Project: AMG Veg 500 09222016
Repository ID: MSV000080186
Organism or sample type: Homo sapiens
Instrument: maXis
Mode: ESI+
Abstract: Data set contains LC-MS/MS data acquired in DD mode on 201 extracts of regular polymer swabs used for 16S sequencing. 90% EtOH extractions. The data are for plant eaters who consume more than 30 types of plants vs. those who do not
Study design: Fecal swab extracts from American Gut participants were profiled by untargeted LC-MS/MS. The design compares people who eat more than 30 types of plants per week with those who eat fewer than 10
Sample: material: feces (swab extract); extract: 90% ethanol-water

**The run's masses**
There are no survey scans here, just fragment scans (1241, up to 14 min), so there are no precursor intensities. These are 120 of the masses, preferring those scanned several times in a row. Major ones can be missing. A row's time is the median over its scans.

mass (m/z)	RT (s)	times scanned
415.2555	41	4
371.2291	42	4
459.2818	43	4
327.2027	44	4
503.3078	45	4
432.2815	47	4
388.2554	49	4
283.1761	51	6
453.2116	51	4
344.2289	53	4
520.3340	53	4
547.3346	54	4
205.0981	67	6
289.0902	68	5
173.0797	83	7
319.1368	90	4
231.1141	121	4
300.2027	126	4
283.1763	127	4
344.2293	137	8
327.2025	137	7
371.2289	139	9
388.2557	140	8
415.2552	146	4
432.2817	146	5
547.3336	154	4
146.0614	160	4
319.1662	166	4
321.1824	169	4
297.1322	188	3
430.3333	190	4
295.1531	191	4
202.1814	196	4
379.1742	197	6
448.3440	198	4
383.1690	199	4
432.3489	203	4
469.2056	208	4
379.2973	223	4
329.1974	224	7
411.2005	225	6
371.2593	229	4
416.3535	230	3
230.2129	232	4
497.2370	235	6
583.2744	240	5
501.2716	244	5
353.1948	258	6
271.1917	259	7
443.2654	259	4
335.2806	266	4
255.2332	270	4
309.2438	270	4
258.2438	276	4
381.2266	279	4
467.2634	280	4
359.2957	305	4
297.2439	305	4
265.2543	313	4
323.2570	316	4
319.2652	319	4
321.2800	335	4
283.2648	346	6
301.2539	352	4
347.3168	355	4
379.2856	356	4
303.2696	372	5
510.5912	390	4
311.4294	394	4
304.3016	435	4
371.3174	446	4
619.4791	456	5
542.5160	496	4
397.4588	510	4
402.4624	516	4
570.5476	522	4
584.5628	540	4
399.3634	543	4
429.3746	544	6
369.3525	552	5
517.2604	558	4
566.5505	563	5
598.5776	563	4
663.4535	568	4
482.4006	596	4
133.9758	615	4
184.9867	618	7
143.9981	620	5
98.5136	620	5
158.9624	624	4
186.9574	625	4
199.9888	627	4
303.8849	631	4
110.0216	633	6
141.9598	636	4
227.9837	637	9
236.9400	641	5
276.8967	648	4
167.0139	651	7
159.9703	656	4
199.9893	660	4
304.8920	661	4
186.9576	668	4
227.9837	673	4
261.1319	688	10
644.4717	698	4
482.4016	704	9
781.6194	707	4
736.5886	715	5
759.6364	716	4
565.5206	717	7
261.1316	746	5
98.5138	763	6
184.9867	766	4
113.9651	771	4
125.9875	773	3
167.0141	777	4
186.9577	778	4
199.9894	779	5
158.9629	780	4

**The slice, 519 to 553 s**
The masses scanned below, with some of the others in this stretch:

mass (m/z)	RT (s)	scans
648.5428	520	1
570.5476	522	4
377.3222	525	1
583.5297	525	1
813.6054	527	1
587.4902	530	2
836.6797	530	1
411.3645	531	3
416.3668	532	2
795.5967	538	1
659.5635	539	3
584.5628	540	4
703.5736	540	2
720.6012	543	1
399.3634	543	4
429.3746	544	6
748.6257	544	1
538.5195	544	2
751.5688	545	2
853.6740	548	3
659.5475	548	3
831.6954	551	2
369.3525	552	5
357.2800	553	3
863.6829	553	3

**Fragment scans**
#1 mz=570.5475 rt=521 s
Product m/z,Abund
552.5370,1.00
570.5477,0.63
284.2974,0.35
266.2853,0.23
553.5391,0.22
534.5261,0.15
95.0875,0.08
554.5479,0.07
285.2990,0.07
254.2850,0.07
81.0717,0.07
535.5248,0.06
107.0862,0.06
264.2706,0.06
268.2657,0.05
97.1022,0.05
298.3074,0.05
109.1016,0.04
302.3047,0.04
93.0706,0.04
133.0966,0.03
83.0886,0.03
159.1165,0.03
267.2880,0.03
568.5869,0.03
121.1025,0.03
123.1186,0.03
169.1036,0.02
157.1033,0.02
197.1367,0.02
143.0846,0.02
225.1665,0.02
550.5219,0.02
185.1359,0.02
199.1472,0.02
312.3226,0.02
Tentatively the lipid Cer 35:0;O3 (C35H71NO4, [M+H]+). Estimated probability 0.51.
Peak assignments: 570.5477 C35H72NO4+ (precursor); 552.5370 C35H70NO3+; 534.5261 C35H68NO2+; 284.2974 C18H38NO+; 268.2657 C17H34NO+; 266.2853 C18H36N+; 264.2706 C18H34N+; 254.2850 C17H36N+; 107.0862 C8H11+; 97.1022 C7H13+

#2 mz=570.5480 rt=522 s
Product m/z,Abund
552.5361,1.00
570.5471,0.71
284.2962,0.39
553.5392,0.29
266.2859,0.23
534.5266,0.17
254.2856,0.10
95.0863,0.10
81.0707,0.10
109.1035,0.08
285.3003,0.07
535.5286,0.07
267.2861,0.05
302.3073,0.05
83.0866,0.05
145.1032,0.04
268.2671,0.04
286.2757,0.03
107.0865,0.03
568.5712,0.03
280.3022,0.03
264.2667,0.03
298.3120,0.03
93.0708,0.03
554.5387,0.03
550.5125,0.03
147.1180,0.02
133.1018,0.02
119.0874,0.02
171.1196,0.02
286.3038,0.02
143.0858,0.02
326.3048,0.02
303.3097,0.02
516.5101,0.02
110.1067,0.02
Tentatively the lipid Cer 35:0;O3 (C35H71NO4, [M+H]+). Estimated probability 0.52.
Peak assignments: 570.5471 C35H72NO4+ (precursor); 552.5361 C35H70NO3+; 534.5266 C35H68NO2+; 302.3073 C18H40NO2+; 284.2962 C18H38NO+; 266.2859 C18H36N+; 254.2856 C17H36N+; 95.0863 C7H11+; 83.0866 C6H11+; 81.0707 C6H9+

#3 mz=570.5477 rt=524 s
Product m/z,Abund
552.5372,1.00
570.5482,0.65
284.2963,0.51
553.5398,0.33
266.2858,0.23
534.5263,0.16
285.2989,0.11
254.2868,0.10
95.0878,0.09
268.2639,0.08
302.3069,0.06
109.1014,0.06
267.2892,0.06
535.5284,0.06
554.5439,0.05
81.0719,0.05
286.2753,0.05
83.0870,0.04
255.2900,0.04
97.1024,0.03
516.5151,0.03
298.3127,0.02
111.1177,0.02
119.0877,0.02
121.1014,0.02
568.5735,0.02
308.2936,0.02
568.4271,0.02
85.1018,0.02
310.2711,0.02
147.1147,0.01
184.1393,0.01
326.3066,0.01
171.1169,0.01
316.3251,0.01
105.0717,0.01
Tentatively the lipid Cer 35:0;O3 (C35H71NO4, [M+H]+). Estimated probability 0.52.
Peak assignments: 570.5482 C35H72NO4+ (precursor); 552.5372 C35H70NO3+; 534.5263 C35H68NO2+; 302.3069 C18H40NO2+; 286.2753 C17H36NO2+; 284.2963 C18H38NO+; 268.2639 C17H34NO+; 266.2858 C18H36N+; 254.2868 C17H36N+; 109.1014 C8H13+

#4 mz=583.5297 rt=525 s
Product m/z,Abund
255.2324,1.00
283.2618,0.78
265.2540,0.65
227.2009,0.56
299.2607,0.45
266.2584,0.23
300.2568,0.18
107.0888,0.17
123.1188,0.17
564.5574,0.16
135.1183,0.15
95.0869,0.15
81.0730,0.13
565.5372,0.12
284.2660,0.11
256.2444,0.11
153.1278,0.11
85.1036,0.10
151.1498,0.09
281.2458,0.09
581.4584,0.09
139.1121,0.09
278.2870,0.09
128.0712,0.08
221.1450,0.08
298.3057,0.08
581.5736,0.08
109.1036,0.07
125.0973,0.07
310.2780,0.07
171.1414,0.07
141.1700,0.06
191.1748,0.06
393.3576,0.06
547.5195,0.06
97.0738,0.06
Best ion formula, uncertain: C36H71O5+. Estimated probability 0.78.
Ranked candidates for C36H70O5 [M+H]+: 2-(2-hexadecanoyloxyethoxy)ethyl hexadecanoate, CCCCCCCCCCCCCCCC(=O)OCCOCCOC(=O)CCCCCCCCCCCCCCC 15%; none of these 85%
Peak assignments: 299.2607 C18H35O3+; 265.2540 C18H33O+; 255.2324 C16H31O2+; 227.2009 C14H27O2+; 153.1278 C10H17O+; 151.1498 C11H19+; 139.1121 C9H15O+; 135.1183 C10H15+; 125.0973 C8H13O+; 95.0869 C7H11+

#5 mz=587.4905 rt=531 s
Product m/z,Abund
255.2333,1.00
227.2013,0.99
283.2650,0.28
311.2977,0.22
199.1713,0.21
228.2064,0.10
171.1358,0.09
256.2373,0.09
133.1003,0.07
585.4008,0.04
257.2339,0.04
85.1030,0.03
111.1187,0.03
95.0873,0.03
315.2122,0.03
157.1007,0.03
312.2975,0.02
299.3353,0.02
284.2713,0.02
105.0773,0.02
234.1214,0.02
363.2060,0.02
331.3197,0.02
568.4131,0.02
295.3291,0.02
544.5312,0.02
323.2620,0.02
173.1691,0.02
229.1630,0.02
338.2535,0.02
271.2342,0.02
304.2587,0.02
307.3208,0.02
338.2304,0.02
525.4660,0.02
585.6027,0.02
C34H67O7+; most likely C34H66O7 as [M+H]+. No structure assigned. Estimated probability 0.86.
Ranked candidates for C34H66O7 [M+H]+: CCCCCCCCCCCCCC(=O)OCCOCCOCCOCCOC(=O)CCCCCCCCCCC (in silico) 21%; none of these 79%
Peak assignments: 311.2977 C20H39O2+; 283.2650 C18H35O2+; 255.2333 C16H31O2+; 227.2013 C14H27O2+; 199.1713 C12H23O2+

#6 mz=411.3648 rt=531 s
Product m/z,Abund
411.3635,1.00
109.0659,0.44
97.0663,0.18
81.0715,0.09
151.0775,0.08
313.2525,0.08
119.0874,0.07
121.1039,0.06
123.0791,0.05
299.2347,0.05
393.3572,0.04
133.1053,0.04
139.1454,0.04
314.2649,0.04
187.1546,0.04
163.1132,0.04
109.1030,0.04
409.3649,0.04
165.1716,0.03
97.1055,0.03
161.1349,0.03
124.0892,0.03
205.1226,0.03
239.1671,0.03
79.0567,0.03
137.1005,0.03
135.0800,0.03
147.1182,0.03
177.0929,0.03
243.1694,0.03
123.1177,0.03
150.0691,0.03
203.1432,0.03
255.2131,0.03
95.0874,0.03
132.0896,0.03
Best ion formula, uncertain: C29H47O+. A better scan would help confirm this. Estimated probability 0.87.
Ranked candidates for C29H46O [M+H]+: Stigmasta-4,22-dien-3-one, CCC(C=CC(C)C1CCC2C3CCC4=CC(=O)CCC4(C)C3CCC12C)C(C)C 6%; C=C(CCC(C)C1CCC2C3CCC4=CC(=O)CCC4(C)C3CCC12C)C(C)(C)C 6%; CCC(=CCC(C)C)C(C)C1CCC2C3CCC4=CC(=O)CCC4(C)C3CCC12C 5%; C=C(C)C(C)(C)CCC(C)C1CCC2C3CCC4=CC(=O)CCC4(C)C3CCC12C 4%; none of these 79%
Peak assignments: 411.3635 C29H47O+ (precursor); 255.2131 C19H27+; 163.1132 C11H15O+; 147.1182 C11H15+; 123.1177 C9H15+; 109.0659 C7H9O+; 97.0663 C6H9O+

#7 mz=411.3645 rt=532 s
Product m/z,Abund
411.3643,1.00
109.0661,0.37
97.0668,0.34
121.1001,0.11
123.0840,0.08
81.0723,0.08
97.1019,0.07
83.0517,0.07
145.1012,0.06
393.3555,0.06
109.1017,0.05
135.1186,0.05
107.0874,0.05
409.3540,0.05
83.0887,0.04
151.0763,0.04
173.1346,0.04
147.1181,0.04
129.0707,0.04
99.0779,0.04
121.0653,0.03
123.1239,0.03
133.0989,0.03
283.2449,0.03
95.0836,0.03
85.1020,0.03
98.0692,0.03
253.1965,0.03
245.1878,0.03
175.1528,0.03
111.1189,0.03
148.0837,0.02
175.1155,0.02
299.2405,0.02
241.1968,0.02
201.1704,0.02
Best ion formula, uncertain: C29H47O+. A better scan would help confirm this.

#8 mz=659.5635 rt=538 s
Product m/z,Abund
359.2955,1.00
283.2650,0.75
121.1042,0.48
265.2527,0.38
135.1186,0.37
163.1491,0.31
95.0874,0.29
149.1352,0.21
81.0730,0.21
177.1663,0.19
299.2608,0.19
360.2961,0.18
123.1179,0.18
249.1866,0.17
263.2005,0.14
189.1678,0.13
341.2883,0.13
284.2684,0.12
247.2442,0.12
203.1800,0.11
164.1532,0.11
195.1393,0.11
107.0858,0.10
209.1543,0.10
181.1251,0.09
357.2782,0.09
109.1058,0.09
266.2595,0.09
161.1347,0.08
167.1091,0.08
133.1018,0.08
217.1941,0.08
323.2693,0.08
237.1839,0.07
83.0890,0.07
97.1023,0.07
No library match. No confident formula. Fragments with one fitting formula: 163.1491 C12H19+, 135.1186 C10H15+, 133.1018 C10H13+, 123.1179 C9H15+, 107.0858 C8H11+, 97.1023 C7H13+.

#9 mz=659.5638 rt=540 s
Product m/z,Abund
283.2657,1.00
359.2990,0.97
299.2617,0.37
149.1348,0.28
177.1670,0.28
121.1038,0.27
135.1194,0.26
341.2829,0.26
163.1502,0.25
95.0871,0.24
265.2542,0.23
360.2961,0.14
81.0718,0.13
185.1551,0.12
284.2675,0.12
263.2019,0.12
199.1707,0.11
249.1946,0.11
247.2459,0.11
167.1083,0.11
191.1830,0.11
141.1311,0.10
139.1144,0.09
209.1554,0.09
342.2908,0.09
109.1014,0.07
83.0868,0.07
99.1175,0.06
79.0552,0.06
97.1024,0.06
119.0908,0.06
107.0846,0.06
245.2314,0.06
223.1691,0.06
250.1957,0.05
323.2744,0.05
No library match. No confident formula. Fragments with one fitting formula: 109.1014 C8H13+, 99.1175 C7H15+, 97.1024 C7H13+, 83.0868 C6H11+, 79.0552 C6H7+.

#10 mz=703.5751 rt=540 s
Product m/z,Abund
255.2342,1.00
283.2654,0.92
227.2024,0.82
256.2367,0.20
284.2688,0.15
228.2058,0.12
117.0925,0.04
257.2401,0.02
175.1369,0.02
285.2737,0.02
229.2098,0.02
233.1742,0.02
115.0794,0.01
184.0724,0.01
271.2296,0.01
Likely CCCCCCCCCCCCCCCC(=O)OCCOCCOCCOCCOCCOCCOC(=O)CCCCCCCCCCC or a close isomer (C40H78O9, [M+H]+). Estimated probability 0.72.
Peak assignments: 283.2654 C18H35O2+; 255.2342 C16H31O2+; 227.2024 C14H27O2+

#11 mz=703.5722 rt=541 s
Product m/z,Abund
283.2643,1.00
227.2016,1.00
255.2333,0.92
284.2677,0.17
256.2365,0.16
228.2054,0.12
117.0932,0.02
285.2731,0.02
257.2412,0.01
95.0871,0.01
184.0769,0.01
Likely CCCCCCCCCCCCCCCC(=O)OCCOCCOCCOCCOCCOCCOC(=O)CCCCCCCCCCC or a close isomer (C40H78O9, [M+H]+). Estimated probability 0.72.
Peak assignments: 283.2643 C18H35O2+; 255.2333 C16H31O2+; 227.2016 C14H27O2+

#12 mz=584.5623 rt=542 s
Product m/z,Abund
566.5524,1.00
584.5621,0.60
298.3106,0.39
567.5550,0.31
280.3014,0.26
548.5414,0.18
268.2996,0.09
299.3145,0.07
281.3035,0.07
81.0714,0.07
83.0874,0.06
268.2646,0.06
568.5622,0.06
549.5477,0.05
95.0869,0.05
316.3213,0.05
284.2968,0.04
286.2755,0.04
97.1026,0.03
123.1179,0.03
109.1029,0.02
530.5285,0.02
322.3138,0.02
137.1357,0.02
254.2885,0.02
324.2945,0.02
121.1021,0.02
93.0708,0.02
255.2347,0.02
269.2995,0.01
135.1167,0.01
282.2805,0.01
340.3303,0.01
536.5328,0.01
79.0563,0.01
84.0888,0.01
C36H74NO4+; most likely C36H73NO4 as [M+H]+. No structure assigned. Estimated probability 0.99. Class: Sphingolipids.
Peak assignments: 584.5621 C36H74NO4+ (precursor); 566.5524 C36H72NO3+; 548.5414 C36H70NO2+; 284.2968 C18H38NO+; 280.3014 C19H38N+; 268.2646 C17H34NO+; 95.0869 C7H11+; 81.0714 C6H9+

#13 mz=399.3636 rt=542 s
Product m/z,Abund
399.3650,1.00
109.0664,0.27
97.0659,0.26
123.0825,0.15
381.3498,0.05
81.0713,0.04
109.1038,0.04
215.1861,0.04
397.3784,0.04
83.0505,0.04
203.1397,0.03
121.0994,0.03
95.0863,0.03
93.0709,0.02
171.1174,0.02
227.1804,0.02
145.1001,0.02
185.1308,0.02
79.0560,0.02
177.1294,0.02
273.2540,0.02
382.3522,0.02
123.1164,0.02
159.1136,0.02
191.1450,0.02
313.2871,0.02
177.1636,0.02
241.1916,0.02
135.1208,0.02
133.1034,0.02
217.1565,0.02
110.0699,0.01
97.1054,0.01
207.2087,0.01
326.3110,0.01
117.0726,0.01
C28H47O+; most likely C28H46O as [M+H]+. No structure assigned. Estimated probability 0.74. Class: Steroids and steroid derivatives. A better scan would help confirm this.
Ranked candidates for C28H46O [M+H]+: CCC(C)CCCC(C)C1CCC2C3CCC4=CC(=O)CCC4(C)C3CCC12C 28%; campest-4-en-3-one, CC(C)C(C)CCC(C)C1CCC2C3CCC4=CC(=O)CCC4(C)C3CCC12C 16%; CC(C)CCCC(C)C1CCC2C3C(C)CC4=CC(=O)CCC4(C)C3CCC12C 7%; CCC(CCCC(C)C)C1CCC2C3CCC4=CC(=O)CCC4(C)C3CCC12C 3%; CCC(CCCC1CCC2C3CCC4=CC(=O)CCC4(C)C3CCC12C)C(C)C 3%; none of these 43%
Peak assignments: 399.3650 C28H47O+ (precursor); 227.1804 C17H23+; 191.1450 C13H19O+; 177.1294 C12H17O+; 171.1174 C13H15+; 109.0664 C7H9O+; 97.0659 C6H9O+; 95.0863 C7H11+; 93.0709 C7H9+; 83.0505 C5H7O+; 81.0713 C6H9+

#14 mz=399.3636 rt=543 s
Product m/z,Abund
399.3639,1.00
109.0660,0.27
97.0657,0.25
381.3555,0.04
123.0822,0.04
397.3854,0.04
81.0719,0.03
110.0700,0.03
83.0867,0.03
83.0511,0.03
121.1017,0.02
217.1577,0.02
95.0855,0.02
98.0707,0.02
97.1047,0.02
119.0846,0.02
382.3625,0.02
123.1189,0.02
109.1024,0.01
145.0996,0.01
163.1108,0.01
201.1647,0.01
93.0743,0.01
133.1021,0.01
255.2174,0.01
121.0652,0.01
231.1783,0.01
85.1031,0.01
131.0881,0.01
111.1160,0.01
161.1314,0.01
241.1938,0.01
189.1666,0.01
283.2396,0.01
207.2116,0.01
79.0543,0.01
[M+H]+ of C28H46O; best candidate, uncertain: campest-4-en-3-one, CC(C)C(C)CCC(C)C1CCC2C3CCC4=CC(=O)CCC4(C)C3CCC12C. Estimated probability 0.68.
Ranked candidates for C28H46O [M+H]+: campest-4-en-3-one, CC(C)C(C)CCC(C)C1CCC2C3CCC4=CC(=O)CCC4(C)C3CCC12C 68%; CCC(C)CCCC(C)C1CCC2C3CCC4=CC(=O)CCC4(C)C3CCC12C 3%; none of these 29%
Peak assignments: 399.3639 C28H47O+ (precursor); 381.3555 C28H45+; 201.1647 C15H21+; 133.1021 C10H13+; 123.0822 C8H11O+; 121.1017 C9H13+; 121.0652 C8H9O+; 109.1024 C8H13+; 109.0660 C7H9O+; 97.0657 C6H9O+; 95.0855 C7H11+; 83.0867 C6H11+

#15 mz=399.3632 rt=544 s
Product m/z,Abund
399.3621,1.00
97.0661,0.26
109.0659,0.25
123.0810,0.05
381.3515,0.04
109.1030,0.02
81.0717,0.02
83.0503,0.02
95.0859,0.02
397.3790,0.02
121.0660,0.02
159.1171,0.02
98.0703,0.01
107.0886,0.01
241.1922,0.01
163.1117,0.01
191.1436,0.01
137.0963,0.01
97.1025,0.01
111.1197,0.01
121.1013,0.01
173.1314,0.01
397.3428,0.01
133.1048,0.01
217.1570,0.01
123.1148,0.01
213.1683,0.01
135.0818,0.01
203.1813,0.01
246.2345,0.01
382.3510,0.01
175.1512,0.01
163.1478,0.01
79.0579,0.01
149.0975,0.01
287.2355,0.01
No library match. Tentative formulas, best first: C28H47O+ 0.95. Under C28H47O+: assigned ions: 159.1171 C12H15+, 123.0810 C8H11O+, 121.0660 C8H9O+, 109.0659 C7H9O+, 97.0661 C6H9O+, 95.0859 C7H11+, 83.0503 C5H7O+.

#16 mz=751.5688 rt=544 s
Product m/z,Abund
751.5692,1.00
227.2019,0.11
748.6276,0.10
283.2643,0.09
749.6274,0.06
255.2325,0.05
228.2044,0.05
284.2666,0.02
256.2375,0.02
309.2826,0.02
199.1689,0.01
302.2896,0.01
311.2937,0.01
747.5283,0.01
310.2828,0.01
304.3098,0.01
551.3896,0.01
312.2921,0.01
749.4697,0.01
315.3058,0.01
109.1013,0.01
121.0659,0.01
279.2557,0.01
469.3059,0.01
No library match. No confident formula. Fragments with one fitting formula: 121.0659 C8H9O+, 109.1013 C8H13+.

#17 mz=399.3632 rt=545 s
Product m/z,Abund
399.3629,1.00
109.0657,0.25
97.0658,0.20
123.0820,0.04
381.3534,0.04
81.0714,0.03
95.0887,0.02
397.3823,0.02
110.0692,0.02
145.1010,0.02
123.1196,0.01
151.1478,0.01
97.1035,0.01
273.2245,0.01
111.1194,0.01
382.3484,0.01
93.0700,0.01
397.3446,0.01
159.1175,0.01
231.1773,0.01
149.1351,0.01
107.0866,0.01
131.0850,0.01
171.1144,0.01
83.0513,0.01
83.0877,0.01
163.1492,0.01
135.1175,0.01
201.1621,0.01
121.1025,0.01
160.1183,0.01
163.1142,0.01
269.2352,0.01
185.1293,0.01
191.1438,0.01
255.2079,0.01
[M+H]+ of C28H46O; best candidate, uncertain: campest-4-en-3-one, CC(C)C(C)CCC(C)C1CCC2C3CCC4=CC(=O)CCC4(C)C3CCC12C. Estimated probability 0.68. Class: Steroids and steroid derivatives.
Ranked candidates for C28H46O [M+H]+: campest-4-en-3-one, CC(C)C(C)CCC(C)C1CCC2C3CCC4=CC(=O)CCC4(C)C3CCC12C 68%; CCC(C)CCCC(C)C1CCC2C3CCC4=CC(=O)CCC4(C)C3CCC12C 3%; none of these 29%
Peak assignments: 399.3629 C28H47O+ (precursor); 381.3534 C28H45+; 273.2245 C19H29O+; 123.0820 C8H11O+; 109.0657 C7H9O+; 97.0658 C6H9O+; 81.0714 C6H9+

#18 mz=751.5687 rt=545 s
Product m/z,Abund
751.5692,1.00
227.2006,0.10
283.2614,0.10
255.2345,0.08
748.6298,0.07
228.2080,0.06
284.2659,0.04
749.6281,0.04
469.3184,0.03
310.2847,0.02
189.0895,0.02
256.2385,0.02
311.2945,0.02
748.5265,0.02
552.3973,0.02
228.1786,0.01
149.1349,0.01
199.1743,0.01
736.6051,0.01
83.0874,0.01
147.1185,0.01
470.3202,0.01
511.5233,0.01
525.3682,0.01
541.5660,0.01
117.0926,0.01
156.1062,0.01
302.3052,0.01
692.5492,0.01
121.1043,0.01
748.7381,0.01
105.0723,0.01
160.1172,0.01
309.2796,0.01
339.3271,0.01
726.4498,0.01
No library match. No confident formula. Fragments with one fitting formula: 147.1185 C11H15+, 117.0926 C6H13O2+.

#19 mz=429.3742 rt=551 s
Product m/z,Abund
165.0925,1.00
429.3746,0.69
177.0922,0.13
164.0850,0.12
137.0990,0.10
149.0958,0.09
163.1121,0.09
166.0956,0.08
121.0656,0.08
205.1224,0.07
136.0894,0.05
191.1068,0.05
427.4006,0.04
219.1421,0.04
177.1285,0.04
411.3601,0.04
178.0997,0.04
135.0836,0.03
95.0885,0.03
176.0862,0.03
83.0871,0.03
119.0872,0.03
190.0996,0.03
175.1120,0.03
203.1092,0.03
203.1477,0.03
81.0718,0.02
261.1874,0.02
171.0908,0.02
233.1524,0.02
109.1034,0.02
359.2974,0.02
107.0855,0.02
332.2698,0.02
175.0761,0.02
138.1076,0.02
C29H49O2+; most likely C29H48O2 as [M+H]+. No structure assigned. Estimated probability 0.72.
Peak assignments: 429.3746 C29H49O2+ (precursor); 177.1285 C12H17O+; 177.0922 C11H13O2+; 165.0925 C10H13O2+; 164.0850 C10H12O2+•; 163.1121 C11H15O+; 121.0656 C8H9O+

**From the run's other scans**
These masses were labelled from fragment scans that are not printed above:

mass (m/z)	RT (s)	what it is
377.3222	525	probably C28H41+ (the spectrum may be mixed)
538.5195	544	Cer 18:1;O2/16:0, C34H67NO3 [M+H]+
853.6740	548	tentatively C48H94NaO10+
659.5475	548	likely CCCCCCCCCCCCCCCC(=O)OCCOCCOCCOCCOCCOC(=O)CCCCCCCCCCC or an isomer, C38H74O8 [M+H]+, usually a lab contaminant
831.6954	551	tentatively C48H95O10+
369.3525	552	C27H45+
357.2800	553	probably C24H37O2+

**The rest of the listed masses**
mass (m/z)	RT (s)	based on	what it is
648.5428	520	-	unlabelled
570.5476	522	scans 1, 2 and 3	tentatively Cer 35:0;O3, C35H71NO4 [M+H]+
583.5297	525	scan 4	tentatively C36H71O5+
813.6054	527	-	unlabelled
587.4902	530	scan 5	probably C34H66O7 [M+H]+
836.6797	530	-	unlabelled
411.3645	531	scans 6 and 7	tentatively C29H47O+
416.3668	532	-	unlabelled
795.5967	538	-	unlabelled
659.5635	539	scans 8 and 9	unlabelled
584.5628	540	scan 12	probably C36H73NO4 [M+H]+
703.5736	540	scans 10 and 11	likely CCCCCCCCCCCCCCCC(=O)OCCOCCOCCOCCOCCOCCOC(=O)CCCCCCCCCCC or an isomer, C40H78O9 [M+H]+, usually a lab contaminant
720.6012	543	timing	probably [M+NH4]+ of the molecule that gives 703.5736 (C40H78O9), usually a lab contaminant
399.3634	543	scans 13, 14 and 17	tentatively campest-4-en-3-one, C28H46O [M+H]+
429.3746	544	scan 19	probably C29H48O2 [M+H]+
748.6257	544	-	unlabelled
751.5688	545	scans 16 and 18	unlabelled
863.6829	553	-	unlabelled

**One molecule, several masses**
- At 540 s, 2 masses probably come from one molecule, likely CCCCCCCCCCCCCCCC(=O)OCCOCCOCCOCCOCCOCCOC(=O)CCCCCCCCCCC or an isomer (C40H78O9), usually a lab contaminant: 703.5736 [M+H]+ and 720.6012 [M+NH4]+.